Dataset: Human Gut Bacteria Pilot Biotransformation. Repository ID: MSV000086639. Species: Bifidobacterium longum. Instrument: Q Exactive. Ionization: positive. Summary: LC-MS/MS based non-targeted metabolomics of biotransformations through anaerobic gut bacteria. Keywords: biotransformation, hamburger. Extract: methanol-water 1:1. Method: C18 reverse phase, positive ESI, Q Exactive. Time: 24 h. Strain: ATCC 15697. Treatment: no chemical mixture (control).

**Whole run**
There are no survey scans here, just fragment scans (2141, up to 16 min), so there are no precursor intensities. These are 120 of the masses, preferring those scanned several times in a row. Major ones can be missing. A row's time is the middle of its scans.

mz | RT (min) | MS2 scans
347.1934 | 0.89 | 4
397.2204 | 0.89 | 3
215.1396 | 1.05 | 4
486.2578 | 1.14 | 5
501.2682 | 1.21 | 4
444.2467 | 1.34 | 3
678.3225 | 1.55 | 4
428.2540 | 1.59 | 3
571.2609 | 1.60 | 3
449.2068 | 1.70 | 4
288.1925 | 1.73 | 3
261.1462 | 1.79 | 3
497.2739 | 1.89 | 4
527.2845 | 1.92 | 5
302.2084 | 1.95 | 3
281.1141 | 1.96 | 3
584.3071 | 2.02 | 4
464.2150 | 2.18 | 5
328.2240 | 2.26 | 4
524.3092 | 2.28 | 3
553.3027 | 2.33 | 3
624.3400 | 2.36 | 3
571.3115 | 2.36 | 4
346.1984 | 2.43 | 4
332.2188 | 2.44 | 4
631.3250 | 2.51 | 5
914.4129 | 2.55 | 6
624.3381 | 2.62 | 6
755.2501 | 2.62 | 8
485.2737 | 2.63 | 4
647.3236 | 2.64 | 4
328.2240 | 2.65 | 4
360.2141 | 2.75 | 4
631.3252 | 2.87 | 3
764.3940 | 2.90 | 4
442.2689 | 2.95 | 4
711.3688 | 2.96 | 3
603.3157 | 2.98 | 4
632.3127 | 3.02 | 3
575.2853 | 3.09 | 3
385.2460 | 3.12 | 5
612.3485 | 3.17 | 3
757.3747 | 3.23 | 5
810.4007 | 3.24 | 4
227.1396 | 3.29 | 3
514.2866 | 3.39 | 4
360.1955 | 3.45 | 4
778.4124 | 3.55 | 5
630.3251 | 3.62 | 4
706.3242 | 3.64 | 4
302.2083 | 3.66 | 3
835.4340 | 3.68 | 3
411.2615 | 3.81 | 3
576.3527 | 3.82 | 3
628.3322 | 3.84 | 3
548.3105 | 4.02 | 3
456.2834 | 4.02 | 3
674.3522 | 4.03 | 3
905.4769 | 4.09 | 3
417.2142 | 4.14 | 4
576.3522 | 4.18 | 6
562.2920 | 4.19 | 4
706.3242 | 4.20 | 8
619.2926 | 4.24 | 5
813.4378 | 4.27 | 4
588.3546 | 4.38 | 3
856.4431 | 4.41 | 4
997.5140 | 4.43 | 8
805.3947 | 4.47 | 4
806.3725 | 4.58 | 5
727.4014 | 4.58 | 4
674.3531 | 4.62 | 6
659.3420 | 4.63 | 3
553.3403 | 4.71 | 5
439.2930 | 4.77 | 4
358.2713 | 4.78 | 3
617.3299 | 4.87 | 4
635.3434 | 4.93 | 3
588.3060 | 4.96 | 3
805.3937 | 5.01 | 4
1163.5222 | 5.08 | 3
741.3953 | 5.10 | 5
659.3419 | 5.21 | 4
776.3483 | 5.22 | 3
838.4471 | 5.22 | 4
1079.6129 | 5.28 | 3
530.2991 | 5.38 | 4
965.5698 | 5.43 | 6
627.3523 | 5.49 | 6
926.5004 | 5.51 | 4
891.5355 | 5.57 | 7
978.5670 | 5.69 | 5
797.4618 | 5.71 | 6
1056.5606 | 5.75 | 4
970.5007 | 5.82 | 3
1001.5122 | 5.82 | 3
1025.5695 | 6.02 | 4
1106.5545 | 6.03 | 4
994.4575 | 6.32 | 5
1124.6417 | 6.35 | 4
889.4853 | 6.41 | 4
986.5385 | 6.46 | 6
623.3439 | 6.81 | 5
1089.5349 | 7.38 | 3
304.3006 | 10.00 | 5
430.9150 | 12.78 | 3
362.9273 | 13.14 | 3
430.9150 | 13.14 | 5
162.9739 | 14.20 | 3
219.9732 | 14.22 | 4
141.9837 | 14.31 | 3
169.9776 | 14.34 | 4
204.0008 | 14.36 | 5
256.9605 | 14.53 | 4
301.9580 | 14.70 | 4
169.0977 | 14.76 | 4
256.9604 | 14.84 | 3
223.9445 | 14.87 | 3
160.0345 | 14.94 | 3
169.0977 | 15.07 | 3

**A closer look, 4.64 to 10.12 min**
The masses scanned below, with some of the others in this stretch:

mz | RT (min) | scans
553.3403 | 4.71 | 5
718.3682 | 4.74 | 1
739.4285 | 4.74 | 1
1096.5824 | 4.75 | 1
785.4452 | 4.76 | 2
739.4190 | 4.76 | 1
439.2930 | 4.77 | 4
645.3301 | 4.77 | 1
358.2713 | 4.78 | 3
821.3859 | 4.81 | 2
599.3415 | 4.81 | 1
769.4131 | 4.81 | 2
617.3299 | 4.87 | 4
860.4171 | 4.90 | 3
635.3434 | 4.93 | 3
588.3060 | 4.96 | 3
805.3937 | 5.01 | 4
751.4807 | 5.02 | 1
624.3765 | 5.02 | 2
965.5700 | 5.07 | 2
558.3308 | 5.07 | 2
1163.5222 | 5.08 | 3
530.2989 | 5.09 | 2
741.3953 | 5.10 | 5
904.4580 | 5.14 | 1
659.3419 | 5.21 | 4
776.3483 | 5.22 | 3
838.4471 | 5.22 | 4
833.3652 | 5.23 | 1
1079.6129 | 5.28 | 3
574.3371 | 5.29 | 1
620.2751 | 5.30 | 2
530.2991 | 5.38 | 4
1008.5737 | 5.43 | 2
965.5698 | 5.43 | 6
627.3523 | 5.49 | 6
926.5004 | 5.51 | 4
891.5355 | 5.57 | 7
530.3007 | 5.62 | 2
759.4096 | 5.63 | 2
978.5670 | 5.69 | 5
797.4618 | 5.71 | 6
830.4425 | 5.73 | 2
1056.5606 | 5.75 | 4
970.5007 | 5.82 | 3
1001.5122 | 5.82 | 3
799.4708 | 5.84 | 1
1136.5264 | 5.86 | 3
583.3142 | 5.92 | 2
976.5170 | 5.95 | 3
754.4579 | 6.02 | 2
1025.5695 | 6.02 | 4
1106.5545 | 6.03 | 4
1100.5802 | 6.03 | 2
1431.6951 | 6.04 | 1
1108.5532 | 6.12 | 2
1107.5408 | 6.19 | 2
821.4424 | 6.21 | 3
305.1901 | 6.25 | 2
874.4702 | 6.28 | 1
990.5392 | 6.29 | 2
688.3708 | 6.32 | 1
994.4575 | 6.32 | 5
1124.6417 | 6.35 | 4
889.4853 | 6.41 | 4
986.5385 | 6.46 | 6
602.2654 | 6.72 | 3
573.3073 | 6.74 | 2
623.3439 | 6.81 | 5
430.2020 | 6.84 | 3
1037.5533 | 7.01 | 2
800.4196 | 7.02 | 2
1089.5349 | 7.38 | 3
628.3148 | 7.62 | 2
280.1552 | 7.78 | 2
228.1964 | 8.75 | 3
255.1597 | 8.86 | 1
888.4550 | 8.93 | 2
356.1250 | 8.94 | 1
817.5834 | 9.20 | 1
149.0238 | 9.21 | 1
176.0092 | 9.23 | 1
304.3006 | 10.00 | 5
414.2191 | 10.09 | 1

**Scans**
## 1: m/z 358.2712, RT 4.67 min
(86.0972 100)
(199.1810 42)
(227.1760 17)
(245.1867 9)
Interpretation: Ion C18H36N3O4+, likely [M+H]+ of C18H35N3O4; structure open.
Ranked candidates for C18H35N3O4 [M+H]+: 0.15 Leu-leu-leu, CC(C)CC(N)C(=O)NC(CC(C)C)C(=O)NC(CC(C)C)C(=O)O | 0.04 Ile-Ile-Ile, CCC(C)C(N)C(=O)NC(C(=O)NC(C(=O)O)C(C)CC)C(C)CC | 0.81 other
Annotated peaks: 86.0972 C5H12N+ | 199.1810 C11H23N2O+ | 227.1760 C12H23N2O2+ | 245.1867 C12H25N2O3+

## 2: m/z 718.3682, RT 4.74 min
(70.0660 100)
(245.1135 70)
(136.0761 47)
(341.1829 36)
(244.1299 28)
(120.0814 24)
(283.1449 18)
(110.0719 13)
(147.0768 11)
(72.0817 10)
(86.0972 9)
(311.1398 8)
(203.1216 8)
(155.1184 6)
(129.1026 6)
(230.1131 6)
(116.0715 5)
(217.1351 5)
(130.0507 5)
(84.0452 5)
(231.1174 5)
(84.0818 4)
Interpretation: Low-mass fragments fit 155.1184 C8H15N2O+, 147.0768 C5H11N2O3+, 136.0761 C8H10NO+, 129.1026 C6H13N2O+, 120.0814 C8H10N+, 116.0715 C5H10NO2+, 110.0719 C5H8N3+, 86.0972 C5H12N+. Possible markers: 136.0761 (tyrosine immonium), 120.0814 (phenylalanine immonium).

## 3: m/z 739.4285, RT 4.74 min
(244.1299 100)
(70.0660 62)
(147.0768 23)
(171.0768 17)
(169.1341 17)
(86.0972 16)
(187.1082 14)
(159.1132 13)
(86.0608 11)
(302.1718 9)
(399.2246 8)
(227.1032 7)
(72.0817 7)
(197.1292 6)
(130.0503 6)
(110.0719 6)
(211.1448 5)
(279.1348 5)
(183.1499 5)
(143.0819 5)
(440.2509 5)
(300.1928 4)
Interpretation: Low-mass fragments fit 171.0768 C7H11N2O3+, 169.1341 C9H17N2O+, 159.1132 C7H15N2O2+, 147.0768 C5H11N2O3+, 130.0503 C5H8NO3+, 110.0719 C5H8N3+, 86.0972 C5H12N+, 86.0608 C4H8NO+. Possible markers: 86.0972 (leucine or isoleucine immonium).

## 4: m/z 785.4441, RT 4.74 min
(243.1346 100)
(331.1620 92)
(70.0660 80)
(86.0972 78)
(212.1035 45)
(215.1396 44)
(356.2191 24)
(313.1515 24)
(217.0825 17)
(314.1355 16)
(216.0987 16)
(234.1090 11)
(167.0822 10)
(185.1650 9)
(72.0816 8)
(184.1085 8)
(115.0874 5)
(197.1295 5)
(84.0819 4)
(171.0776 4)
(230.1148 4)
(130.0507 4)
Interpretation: Low-mass fragments fit 167.0822 C8H11N2O2+, 115.0874 C5H11N2O+, 86.0972 C5H12N+. Possible markers: 86.0972 (leucine or isoleucine immonium).

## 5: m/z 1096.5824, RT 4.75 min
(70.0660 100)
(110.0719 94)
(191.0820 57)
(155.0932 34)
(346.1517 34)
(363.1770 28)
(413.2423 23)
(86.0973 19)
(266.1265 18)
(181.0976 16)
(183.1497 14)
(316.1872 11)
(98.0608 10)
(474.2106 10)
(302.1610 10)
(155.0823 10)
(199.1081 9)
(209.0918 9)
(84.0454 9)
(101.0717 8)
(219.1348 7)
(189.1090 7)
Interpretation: Low-mass fragments fit 155.0932 C6H11N4O+, 155.0823 C7H11N2O2+, 110.0719 C5H8N3+, 101.0717 C4H9N2O+, 98.0608 C5H8NO+, 86.0973 C5H12N+. Possible markers: 110.0719 (histidine immonium), 86.0973 (leucine or isoleucine immonium).

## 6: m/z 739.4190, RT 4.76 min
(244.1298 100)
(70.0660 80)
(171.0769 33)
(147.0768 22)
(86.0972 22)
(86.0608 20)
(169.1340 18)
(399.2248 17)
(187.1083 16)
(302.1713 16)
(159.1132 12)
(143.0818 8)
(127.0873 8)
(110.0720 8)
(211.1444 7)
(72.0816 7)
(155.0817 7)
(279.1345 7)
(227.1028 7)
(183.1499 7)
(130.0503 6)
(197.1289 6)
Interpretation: Low-mass fragments fit 171.0769 C7H11N2O3+, 169.1340 C9H17N2O+, 159.1132 C7H15N2O2+, 155.0817 C7H11N2O2+, 147.0768 C5H11N2O3+, 143.0818 C6H11N2O2+, 130.0503 C5H8NO3+, 127.0873 C6H11N2O+, 110.0720 C5H8N3+, 86.0972 C5H12N+, 86.0608 C4H8NO+. Possible markers: 86.0972 (leucine or isoleucine immonium).

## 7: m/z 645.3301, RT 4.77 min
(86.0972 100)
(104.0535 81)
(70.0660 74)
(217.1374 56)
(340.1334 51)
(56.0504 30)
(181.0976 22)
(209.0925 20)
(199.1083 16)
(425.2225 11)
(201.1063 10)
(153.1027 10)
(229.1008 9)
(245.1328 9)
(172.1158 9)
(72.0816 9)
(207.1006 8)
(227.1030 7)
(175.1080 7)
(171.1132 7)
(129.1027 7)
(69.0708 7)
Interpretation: Ion formula probably C28H49N6O9S+.
Ranked candidates for C28H48N6O9S [M+H]+: 0.19 CCC(C)C(NC(=O)C(CCSC)NC(=O)C1CCCN1C(=O)C(N)CCC(=O)O)C(=O)NCC(=O)NC(C(=O)O)C(C)C | 0.81 other
Annotated peaks: 56.0504 C3H6N+ | 69.0708 C5H9+ | 70.0660 C4H8N+ | 72.0816 C4H10N+ | 86.0972 C5H12N+ | 104.0535 C4H10NS+ | 129.1027 C6H13N2O+ | 153.1027 C8H13N2O+ | 171.1132 C8H15N2O2+ | 172.1158 C9H18NS+ | 175.1080 C7H15N2O3+ | 181.0976 C9H13N2O2+ | 199.1083 C9H15N2O3+ | 201.1063 C9H17N2OS+ | 209.0925 C10H13N2O3+ | 217.1374 C10H21N2OS+ | 227.1030 C10H15N2O4+ | 229.1008 C10H17N2O2S+

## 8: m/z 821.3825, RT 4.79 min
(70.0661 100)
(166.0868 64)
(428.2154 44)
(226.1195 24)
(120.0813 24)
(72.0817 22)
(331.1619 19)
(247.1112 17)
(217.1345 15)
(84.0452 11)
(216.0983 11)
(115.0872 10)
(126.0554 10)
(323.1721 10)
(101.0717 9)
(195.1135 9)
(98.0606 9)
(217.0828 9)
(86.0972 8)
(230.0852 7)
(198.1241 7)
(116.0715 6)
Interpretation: Low-mass fragments fit 126.0554 C6H8NO2+, 120.0813 C8H10N+, 116.0715 C5H10NO2+, 115.0872 C5H11N2O+, 101.0717 C4H9N2O+, 98.0606 C5H8NO+, 86.0972 C5H12N+, 84.0452 C4H6NO+. Possible markers: 120.0813 (phenylalanine immonium).

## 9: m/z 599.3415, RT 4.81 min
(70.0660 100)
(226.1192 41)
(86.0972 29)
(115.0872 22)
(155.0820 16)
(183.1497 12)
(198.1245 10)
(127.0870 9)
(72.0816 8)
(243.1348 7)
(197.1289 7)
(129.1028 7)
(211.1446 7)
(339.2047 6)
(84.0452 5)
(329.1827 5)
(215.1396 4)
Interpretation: Ion C27H47N6O9+, likely [M+H]+ of C27H46N6O9; structure open.
Ranked candidates for C27H46N6O9 [M+H]+: 0.05 CC(NC(=O)C(NC(=O)OC(C)(C)C)C(C)C)C(=O)N1CCCC1C(=O)NCC(=O)NC(C(=O)NCC(=O)O)C(C)C | 0.03 CCC(C)C(NC(=O)C1CCCN1C(=O)C(NC(=O)C(N)CCC(=O)O)C(C)CC)C(=O)NC(CCC(N)=O)C(=O)O (in silico) | 0.03 CCC(C)C(NC(=O)C1CCCN1C(=O)C(CC(C)C)NC(=O)C(N)CCC(=O)O)C(=O)NC(CCC(N)=O)C(=O)O (in silico) | 0.89 other
Annotated peaks: 70.0660 C4H8N+ | 72.0816 C4H10N+ | 84.0452 C4H6NO+ | 86.0972 C5H12N+ | 115.0872 C5H11N2O+ | 127.0870 C6H11N2O+ | 129.1028 C6H13N2O+ | 155.0820 C7H11N2O2+ | 183.1497 C10H19N2O+ | 197.1289 C10H17N2O2+ | 198.1245 C9H16N3O2+ | 211.1446 C11H19N2O2+ | 215.1396 C10H19N2O3+ | 226.1192 C10H16N3O3+ | 243.1348 C11H19N2O4+ | 339.2047 C16H27N4O4+

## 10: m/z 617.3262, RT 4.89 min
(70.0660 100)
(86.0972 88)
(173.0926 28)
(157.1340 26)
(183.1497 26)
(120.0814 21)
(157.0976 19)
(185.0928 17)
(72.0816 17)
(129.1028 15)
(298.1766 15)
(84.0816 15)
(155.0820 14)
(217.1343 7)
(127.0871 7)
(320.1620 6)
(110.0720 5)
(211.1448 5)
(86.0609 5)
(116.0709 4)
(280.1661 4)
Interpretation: Low-mass fragments fit 173.0926 C7H13N2O3+, 157.1340 C8H17N2O+, 157.0976 C7H13N2O2+, 155.0820 C7H11N2O2+, 129.1028 C6H13N2O+, 127.0871 C6H11N2O+, 120.0814 C8H10N+, 110.0720 C5H8N3+, 86.0972 C5H12N+, 84.0816 C5H10N+. Possible markers: 120.0814 (phenylalanine immonium), 86.0972 (leucine or isoleucine immonium).

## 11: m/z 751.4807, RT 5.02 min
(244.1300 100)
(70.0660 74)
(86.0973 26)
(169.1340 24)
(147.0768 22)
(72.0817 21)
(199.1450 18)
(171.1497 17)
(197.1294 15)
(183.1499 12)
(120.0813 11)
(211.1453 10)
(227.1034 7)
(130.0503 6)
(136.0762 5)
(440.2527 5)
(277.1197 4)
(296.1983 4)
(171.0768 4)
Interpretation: Low-mass fragments fit 171.1497 C9H19N2O+, 169.1340 C9H17N2O+, 147.0768 C5H11N2O3+, 130.0503 C5H8NO3+, 120.0813 C8H10N+, 86.0973 C5H12N+. Possible markers: 86.0973 (leucine or isoleucine immonium).

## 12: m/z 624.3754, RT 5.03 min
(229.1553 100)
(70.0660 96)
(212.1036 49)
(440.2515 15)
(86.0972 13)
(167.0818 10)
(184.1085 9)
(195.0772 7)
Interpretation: Low-mass fragments fit 167.0818 C8H11N2O2+, 86.0972 C5H12N+.

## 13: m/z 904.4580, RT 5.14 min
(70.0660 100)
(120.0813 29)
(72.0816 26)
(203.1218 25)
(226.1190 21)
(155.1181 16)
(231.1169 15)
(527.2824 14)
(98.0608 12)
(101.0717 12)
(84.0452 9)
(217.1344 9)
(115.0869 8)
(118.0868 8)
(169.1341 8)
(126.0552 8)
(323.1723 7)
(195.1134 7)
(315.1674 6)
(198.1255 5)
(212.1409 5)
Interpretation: Ion formula probably C42H66N9O11S+.
Annotated peaks: 70.0660 C4H8N+ | 72.0816 C4H10N+ | 84.0452 C4H6NO+ | 98.0608 C5H8NO+ | 101.0717 C4H9N2O+ | 115.0869 C5H11N2O+ | 118.0868 C5H12NO2+ | 120.0813 C8H10N+ | 126.0552 C6H8NO2+ | 155.1181 C8H15N2O+ | 169.1341 C9H17N2O+ | 203.1218 C9H19N2OS+ | 217.1344 C13H17N2O+ | 226.1190 C10H16N3O3+ | 315.1674 C13H23N4O5+

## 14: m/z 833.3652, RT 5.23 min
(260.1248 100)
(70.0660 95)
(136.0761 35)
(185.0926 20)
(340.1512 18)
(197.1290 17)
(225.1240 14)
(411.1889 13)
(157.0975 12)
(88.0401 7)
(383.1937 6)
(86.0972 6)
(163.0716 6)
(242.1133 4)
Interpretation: Low-mass fragments fit 157.0975 C7H13N2O2+, 136.0761 C8H10NO+, 88.0401 C3H6NO2+, 86.0972 C5H12N+. Possible markers: 136.0761 (tyrosine immonium).

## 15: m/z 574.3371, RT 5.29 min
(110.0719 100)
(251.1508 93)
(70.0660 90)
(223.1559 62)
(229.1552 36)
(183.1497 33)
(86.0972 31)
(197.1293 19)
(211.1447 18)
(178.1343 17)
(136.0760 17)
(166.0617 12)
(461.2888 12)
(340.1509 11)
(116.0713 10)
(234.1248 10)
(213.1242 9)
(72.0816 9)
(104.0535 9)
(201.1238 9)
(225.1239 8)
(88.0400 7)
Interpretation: Low-mass fragments fit 136.0760 C8H10NO+, 116.0713 C5H10NO2+, 110.0719 C5H8N3+, 88.0400 C3H6NO2+, 86.0972 C5H12N+. Possible markers: 136.0760 (tyrosine immonium), 110.0719 (histidine immonium), 86.0972 (leucine or isoleucine immonium).

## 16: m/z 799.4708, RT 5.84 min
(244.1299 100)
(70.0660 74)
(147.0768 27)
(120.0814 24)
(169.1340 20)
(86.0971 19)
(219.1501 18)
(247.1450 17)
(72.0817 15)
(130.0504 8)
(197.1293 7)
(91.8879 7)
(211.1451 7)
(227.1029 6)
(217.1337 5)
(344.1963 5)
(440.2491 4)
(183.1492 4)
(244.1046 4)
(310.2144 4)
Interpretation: Ion C40H63N8O9+, likely [M+H]+ of C40H62N8O9; structure open.
Annotated peaks: 70.0660 C4H8N+ | 72.0817 C4H10N+ | 86.0971 C5H12N+ | 120.0814 C8H10N+ | 130.0504 C5H8NO3+ | 147.0768 C5H11N2O3+ | 169.1340 C9H17N2O+ | 183.1492 C10H19N2O+ | 197.1293 C10H17N2O2+ | 211.1451 C11H19N2O2+ | 217.1337 C13H17N2O+ | 219.1501 C13H19N2O+ | 227.1029 C10H15N2O4+ | 244.1299 C10H18N3O4+ | 247.1450 C14H19N2O2+ | 310.2144 C16H28N3O3+ | 440.2491 C15H34N7O8+

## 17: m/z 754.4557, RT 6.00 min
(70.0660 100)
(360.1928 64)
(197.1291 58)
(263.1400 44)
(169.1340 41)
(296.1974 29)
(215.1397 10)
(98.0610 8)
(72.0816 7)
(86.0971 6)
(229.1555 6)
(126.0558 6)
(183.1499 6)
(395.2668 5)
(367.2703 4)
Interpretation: Low-mass fragments fit 169.1340 C9H17N2O+, 126.0558 C6H8NO2+, 86.0971 C5H12N+, 72.0816 C4H10N+.

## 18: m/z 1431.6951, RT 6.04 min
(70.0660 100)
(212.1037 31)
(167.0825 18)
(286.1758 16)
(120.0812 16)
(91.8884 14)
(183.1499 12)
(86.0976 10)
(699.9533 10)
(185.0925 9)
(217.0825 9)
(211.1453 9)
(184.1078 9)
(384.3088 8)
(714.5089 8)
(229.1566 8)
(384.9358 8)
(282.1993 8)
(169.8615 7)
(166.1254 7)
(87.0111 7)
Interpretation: Low-mass fragments fit 167.0825 C8H11N2O2+, 120.0812 C8H10N+. Possible markers: 120.0812 (phenylalanine immonium).

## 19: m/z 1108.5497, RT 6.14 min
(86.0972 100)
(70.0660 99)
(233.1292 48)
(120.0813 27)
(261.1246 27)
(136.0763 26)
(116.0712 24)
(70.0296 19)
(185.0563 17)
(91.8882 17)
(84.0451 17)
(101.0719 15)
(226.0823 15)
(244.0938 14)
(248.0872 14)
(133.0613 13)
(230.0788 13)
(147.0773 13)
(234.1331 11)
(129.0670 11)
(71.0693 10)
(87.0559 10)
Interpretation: Low-mass fragments fit 147.0773 C5H11N2O3+, 136.0763 C8H10NO+, 120.0813 C8H10N+, 116.0712 C5H10NO2+, 101.0719 C4H9N2O+, 87.0559 C3H7N2O+, 86.0972 C5H12N+, 84.0451 C4H6NO+, 70.0296 C3H4NO+. Possible markers: 136.0763 (tyrosine immonium), 120.0813 (phenylalanine immonium), 86.0972 (leucine or isoleucine immonium).

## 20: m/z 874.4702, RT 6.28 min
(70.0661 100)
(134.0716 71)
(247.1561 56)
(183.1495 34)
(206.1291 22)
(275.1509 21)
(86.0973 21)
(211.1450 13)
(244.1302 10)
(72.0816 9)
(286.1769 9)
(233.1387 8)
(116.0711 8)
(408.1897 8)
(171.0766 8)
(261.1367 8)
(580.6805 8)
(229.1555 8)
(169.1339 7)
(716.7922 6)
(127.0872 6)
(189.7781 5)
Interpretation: Low-mass fragments fit 171.0766 C7H11N2O3+, 169.1339 C9H17N2O+, 134.0716 C7H8N3+, 127.0872 C6H11N2O+, 116.0711 C5H10NO2+, 86.0973 C5H12N+, 72.0816 C4H10N+. Possible markers: 86.0973 (leucine or isoleucine immonium).

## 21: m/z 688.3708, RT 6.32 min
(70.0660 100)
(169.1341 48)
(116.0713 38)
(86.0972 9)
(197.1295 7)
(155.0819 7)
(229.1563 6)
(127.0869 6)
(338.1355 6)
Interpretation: Low-mass fragments fit 169.1341 C9H17N2O+, 155.0819 C7H11N2O2+, 127.0869 C6H11N2O+, 116.0713 C5H10NO2+, 86.0972 C5H12N+.

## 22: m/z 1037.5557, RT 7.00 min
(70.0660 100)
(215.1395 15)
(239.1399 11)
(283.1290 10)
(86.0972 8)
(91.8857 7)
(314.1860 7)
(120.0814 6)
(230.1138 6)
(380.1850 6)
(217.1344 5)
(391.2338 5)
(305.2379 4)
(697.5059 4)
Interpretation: Low-mass fragments fit 120.0814 C8H10N+, 86.0972 C5H12N+.

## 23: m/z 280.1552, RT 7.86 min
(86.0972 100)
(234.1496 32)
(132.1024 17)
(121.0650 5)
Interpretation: Composition C15H22NO4+; not identified further.
Annotated peaks: 86.0972 C5H12N+ | 121.0650 C8H9O+ | 132.1024 C6H14NO2+ | 234.1496 C14H20NO2+ (CH2O2 lost)

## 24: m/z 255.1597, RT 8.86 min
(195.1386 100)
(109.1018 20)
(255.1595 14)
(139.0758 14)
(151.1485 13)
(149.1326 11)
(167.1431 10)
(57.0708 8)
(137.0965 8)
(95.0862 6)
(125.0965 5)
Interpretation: Ion C14H23O4+, likely [M+H]+ of C14H22O4; structure open.
Annotated peaks: 57.0708 C4H9+ | 95.0862 C7H11+ | 109.1018 C8H13+ | 125.0965 C8H13O+ | 137.0965 C9H13O+ | 139.0758 C8H11O2+ | 149.1326 C11H17+ | 151.1485 C11H19+ | 167.1431 C11H19O+ (C3H4O3 lost) | 195.1386 C12H19O2+ (C2H4O2 lost) | 255.1595 C14H23O4+ (precursor)

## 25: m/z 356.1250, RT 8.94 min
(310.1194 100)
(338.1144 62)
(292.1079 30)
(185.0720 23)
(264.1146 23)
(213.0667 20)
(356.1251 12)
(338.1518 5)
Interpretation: Ion C18H18N3O5+, likely [M+H]+ of C18H17N3O5; structure open.
Annotated peaks: 185.0720 C11H9N2O+ | 213.0667 C12H9N2O2+ | 264.1146 C16H14N3O+ (C2H4O4 lost) | 310.1194 C17H16N3O3+ (CH2O2 lost) | 338.1144 C18H16N3O4+ (H2O lost) | 356.1251 C18H18N3O5+ (precursor)

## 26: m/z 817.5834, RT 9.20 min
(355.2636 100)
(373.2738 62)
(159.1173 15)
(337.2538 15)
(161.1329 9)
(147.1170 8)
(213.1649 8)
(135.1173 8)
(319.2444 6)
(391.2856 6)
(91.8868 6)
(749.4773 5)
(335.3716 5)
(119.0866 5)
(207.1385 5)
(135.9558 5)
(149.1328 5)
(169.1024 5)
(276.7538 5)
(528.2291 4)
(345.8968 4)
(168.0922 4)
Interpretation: Composition C48H81O10+; not identified further.
Annotated peaks: 119.0866 C9H11+ | 135.1173 C10H15+ | 147.1170 C11H15+ | 149.1328 C11H17+ | 159.1173 C12H15+ | 161.1329 C12H17+ | 169.1024 C13H13+ | 207.1385 C13H19O2+ | 213.1649 C16H21+ | 337.2538 C24H33O+ | 355.2636 C24H35O2+ | 391.2856 C24H39O4+

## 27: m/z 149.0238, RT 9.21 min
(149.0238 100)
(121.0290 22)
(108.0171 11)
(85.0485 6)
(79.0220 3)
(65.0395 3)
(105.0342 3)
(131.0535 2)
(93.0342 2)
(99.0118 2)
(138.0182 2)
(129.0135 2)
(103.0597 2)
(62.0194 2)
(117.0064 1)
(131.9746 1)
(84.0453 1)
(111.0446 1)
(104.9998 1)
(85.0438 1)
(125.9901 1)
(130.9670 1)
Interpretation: Composition C8H5O3+; not identified further. Possibly formed in the source.
Annotated peaks: 65.0395 C5H5+ (C3O3 lost) | 93.0342 C6H5O+ (C2O2 lost) | 105.0342 C7H5O+ (CO2 lost) | 121.0290 C7H5O2+ (CO lost) | 149.0238 C8H5O3+ (precursor)

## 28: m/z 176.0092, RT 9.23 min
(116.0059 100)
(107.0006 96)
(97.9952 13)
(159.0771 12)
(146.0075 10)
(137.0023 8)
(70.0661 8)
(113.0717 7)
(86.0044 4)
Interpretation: No confident match or formula.

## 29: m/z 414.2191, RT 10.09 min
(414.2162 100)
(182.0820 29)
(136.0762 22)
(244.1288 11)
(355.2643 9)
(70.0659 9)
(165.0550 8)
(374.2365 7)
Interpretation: Low-mass fragments fit 136.0762 C8H10NO+, 70.0659 C4H8N+. Possible markers: 136.0762 (tyrosine immonium), 70.0659 (proline immonium).

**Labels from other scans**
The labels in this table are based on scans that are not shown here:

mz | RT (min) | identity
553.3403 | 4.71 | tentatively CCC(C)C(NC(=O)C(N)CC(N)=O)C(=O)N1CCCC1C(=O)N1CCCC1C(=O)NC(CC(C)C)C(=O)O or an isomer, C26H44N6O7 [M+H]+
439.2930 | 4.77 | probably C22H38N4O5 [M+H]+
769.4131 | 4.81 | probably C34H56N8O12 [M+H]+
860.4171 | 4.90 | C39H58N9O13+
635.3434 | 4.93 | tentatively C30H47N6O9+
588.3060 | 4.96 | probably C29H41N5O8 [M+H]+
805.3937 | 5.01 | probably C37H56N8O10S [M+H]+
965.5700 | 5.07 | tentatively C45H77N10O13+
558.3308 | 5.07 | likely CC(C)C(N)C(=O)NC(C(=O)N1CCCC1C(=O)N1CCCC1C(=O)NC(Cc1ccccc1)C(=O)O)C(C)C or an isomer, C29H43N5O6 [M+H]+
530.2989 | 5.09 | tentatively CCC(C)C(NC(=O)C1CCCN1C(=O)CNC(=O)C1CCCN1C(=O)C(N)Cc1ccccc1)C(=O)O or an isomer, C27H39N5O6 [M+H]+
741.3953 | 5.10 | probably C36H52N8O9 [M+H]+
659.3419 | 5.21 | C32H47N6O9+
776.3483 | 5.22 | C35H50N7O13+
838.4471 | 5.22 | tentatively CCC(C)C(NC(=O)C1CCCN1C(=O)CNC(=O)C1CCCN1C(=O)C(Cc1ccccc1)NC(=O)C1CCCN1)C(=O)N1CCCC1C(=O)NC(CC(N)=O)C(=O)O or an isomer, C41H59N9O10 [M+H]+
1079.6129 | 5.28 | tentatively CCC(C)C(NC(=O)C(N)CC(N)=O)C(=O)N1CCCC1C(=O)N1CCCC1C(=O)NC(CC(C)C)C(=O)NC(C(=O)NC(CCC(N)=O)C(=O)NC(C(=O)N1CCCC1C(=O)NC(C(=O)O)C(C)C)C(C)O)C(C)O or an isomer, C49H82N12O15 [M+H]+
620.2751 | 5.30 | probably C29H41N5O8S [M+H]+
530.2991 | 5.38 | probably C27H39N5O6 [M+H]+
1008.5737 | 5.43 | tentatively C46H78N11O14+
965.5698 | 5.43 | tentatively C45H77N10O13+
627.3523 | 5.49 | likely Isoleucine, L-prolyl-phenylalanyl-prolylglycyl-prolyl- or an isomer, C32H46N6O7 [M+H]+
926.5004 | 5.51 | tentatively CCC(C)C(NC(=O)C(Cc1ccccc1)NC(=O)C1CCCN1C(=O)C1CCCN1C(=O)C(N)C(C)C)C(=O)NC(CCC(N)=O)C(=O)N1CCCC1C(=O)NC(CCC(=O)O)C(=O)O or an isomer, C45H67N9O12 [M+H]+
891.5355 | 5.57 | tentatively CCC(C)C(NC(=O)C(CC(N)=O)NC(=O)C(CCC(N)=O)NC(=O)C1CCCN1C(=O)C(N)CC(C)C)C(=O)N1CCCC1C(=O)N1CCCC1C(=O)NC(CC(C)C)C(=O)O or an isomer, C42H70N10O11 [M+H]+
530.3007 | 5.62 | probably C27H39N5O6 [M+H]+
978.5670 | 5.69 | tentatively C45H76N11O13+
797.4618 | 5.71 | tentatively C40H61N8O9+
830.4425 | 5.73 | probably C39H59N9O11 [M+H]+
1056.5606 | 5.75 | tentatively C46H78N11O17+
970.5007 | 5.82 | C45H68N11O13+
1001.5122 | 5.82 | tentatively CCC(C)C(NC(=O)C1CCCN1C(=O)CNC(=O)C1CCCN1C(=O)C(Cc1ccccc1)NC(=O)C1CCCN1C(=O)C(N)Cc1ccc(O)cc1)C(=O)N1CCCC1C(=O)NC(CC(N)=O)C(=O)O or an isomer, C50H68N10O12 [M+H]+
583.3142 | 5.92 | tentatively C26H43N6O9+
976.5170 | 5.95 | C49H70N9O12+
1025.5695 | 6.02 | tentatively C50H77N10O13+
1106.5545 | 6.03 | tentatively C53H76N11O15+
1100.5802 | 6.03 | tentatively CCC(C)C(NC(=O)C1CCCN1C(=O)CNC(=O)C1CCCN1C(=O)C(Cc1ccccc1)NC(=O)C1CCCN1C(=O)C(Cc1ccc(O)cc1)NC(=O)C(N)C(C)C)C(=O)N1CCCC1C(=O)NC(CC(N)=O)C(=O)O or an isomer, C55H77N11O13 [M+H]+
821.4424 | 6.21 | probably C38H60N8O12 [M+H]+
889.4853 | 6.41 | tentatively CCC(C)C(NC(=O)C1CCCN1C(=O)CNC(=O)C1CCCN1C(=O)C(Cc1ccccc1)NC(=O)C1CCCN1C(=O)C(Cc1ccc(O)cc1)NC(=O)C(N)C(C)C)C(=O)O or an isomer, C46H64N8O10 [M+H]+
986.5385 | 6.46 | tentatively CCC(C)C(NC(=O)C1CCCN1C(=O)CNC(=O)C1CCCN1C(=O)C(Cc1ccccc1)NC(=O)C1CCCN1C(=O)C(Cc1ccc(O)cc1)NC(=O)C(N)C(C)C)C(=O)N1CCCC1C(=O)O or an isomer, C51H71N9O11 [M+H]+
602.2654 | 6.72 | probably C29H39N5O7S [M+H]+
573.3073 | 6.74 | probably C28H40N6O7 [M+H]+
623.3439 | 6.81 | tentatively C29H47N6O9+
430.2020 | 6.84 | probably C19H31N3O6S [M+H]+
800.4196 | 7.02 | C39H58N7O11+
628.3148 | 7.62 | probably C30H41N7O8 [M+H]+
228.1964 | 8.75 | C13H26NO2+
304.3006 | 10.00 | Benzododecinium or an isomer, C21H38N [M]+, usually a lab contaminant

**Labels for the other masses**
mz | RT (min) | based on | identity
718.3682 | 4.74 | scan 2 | unknown
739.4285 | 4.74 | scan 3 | unknown
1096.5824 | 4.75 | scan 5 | unknown
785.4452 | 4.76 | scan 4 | unknown
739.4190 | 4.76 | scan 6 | unknown
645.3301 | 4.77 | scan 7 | tentatively C28H49N6O9S+
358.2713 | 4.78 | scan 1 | probably C18H35N3O4 [M+H]+
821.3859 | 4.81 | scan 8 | unknown
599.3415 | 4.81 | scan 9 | probably C27H46N6O9 [M+H]+
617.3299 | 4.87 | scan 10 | unknown
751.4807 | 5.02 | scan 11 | unknown
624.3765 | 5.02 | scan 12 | unknown
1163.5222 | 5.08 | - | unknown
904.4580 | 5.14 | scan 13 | tentatively C42H66N9O11S+
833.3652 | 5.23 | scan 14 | unknown
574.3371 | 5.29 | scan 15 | unknown
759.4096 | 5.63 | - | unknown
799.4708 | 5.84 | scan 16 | probably C40H62N8O9 [M+H]+
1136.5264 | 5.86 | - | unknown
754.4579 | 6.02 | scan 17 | unknown
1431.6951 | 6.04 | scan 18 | unknown
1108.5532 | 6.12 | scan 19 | unknown
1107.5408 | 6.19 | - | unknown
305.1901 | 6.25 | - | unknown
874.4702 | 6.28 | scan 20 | unknown
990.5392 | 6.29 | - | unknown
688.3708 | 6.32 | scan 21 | unknown
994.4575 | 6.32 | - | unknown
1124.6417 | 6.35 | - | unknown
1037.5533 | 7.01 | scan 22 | unknown
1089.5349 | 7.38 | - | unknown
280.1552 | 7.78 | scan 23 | C15H22NO4+
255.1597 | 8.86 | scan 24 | probably C14H22O4 [M+H]+
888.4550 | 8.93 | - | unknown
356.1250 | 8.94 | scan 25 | probably C18H17N3O5 [M+H]+
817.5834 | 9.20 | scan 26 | C48H81O10+
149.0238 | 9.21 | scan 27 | C8H5O3+
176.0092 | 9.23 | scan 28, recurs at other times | unknown (perhaps background, or a peak's tail)
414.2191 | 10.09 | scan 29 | unknown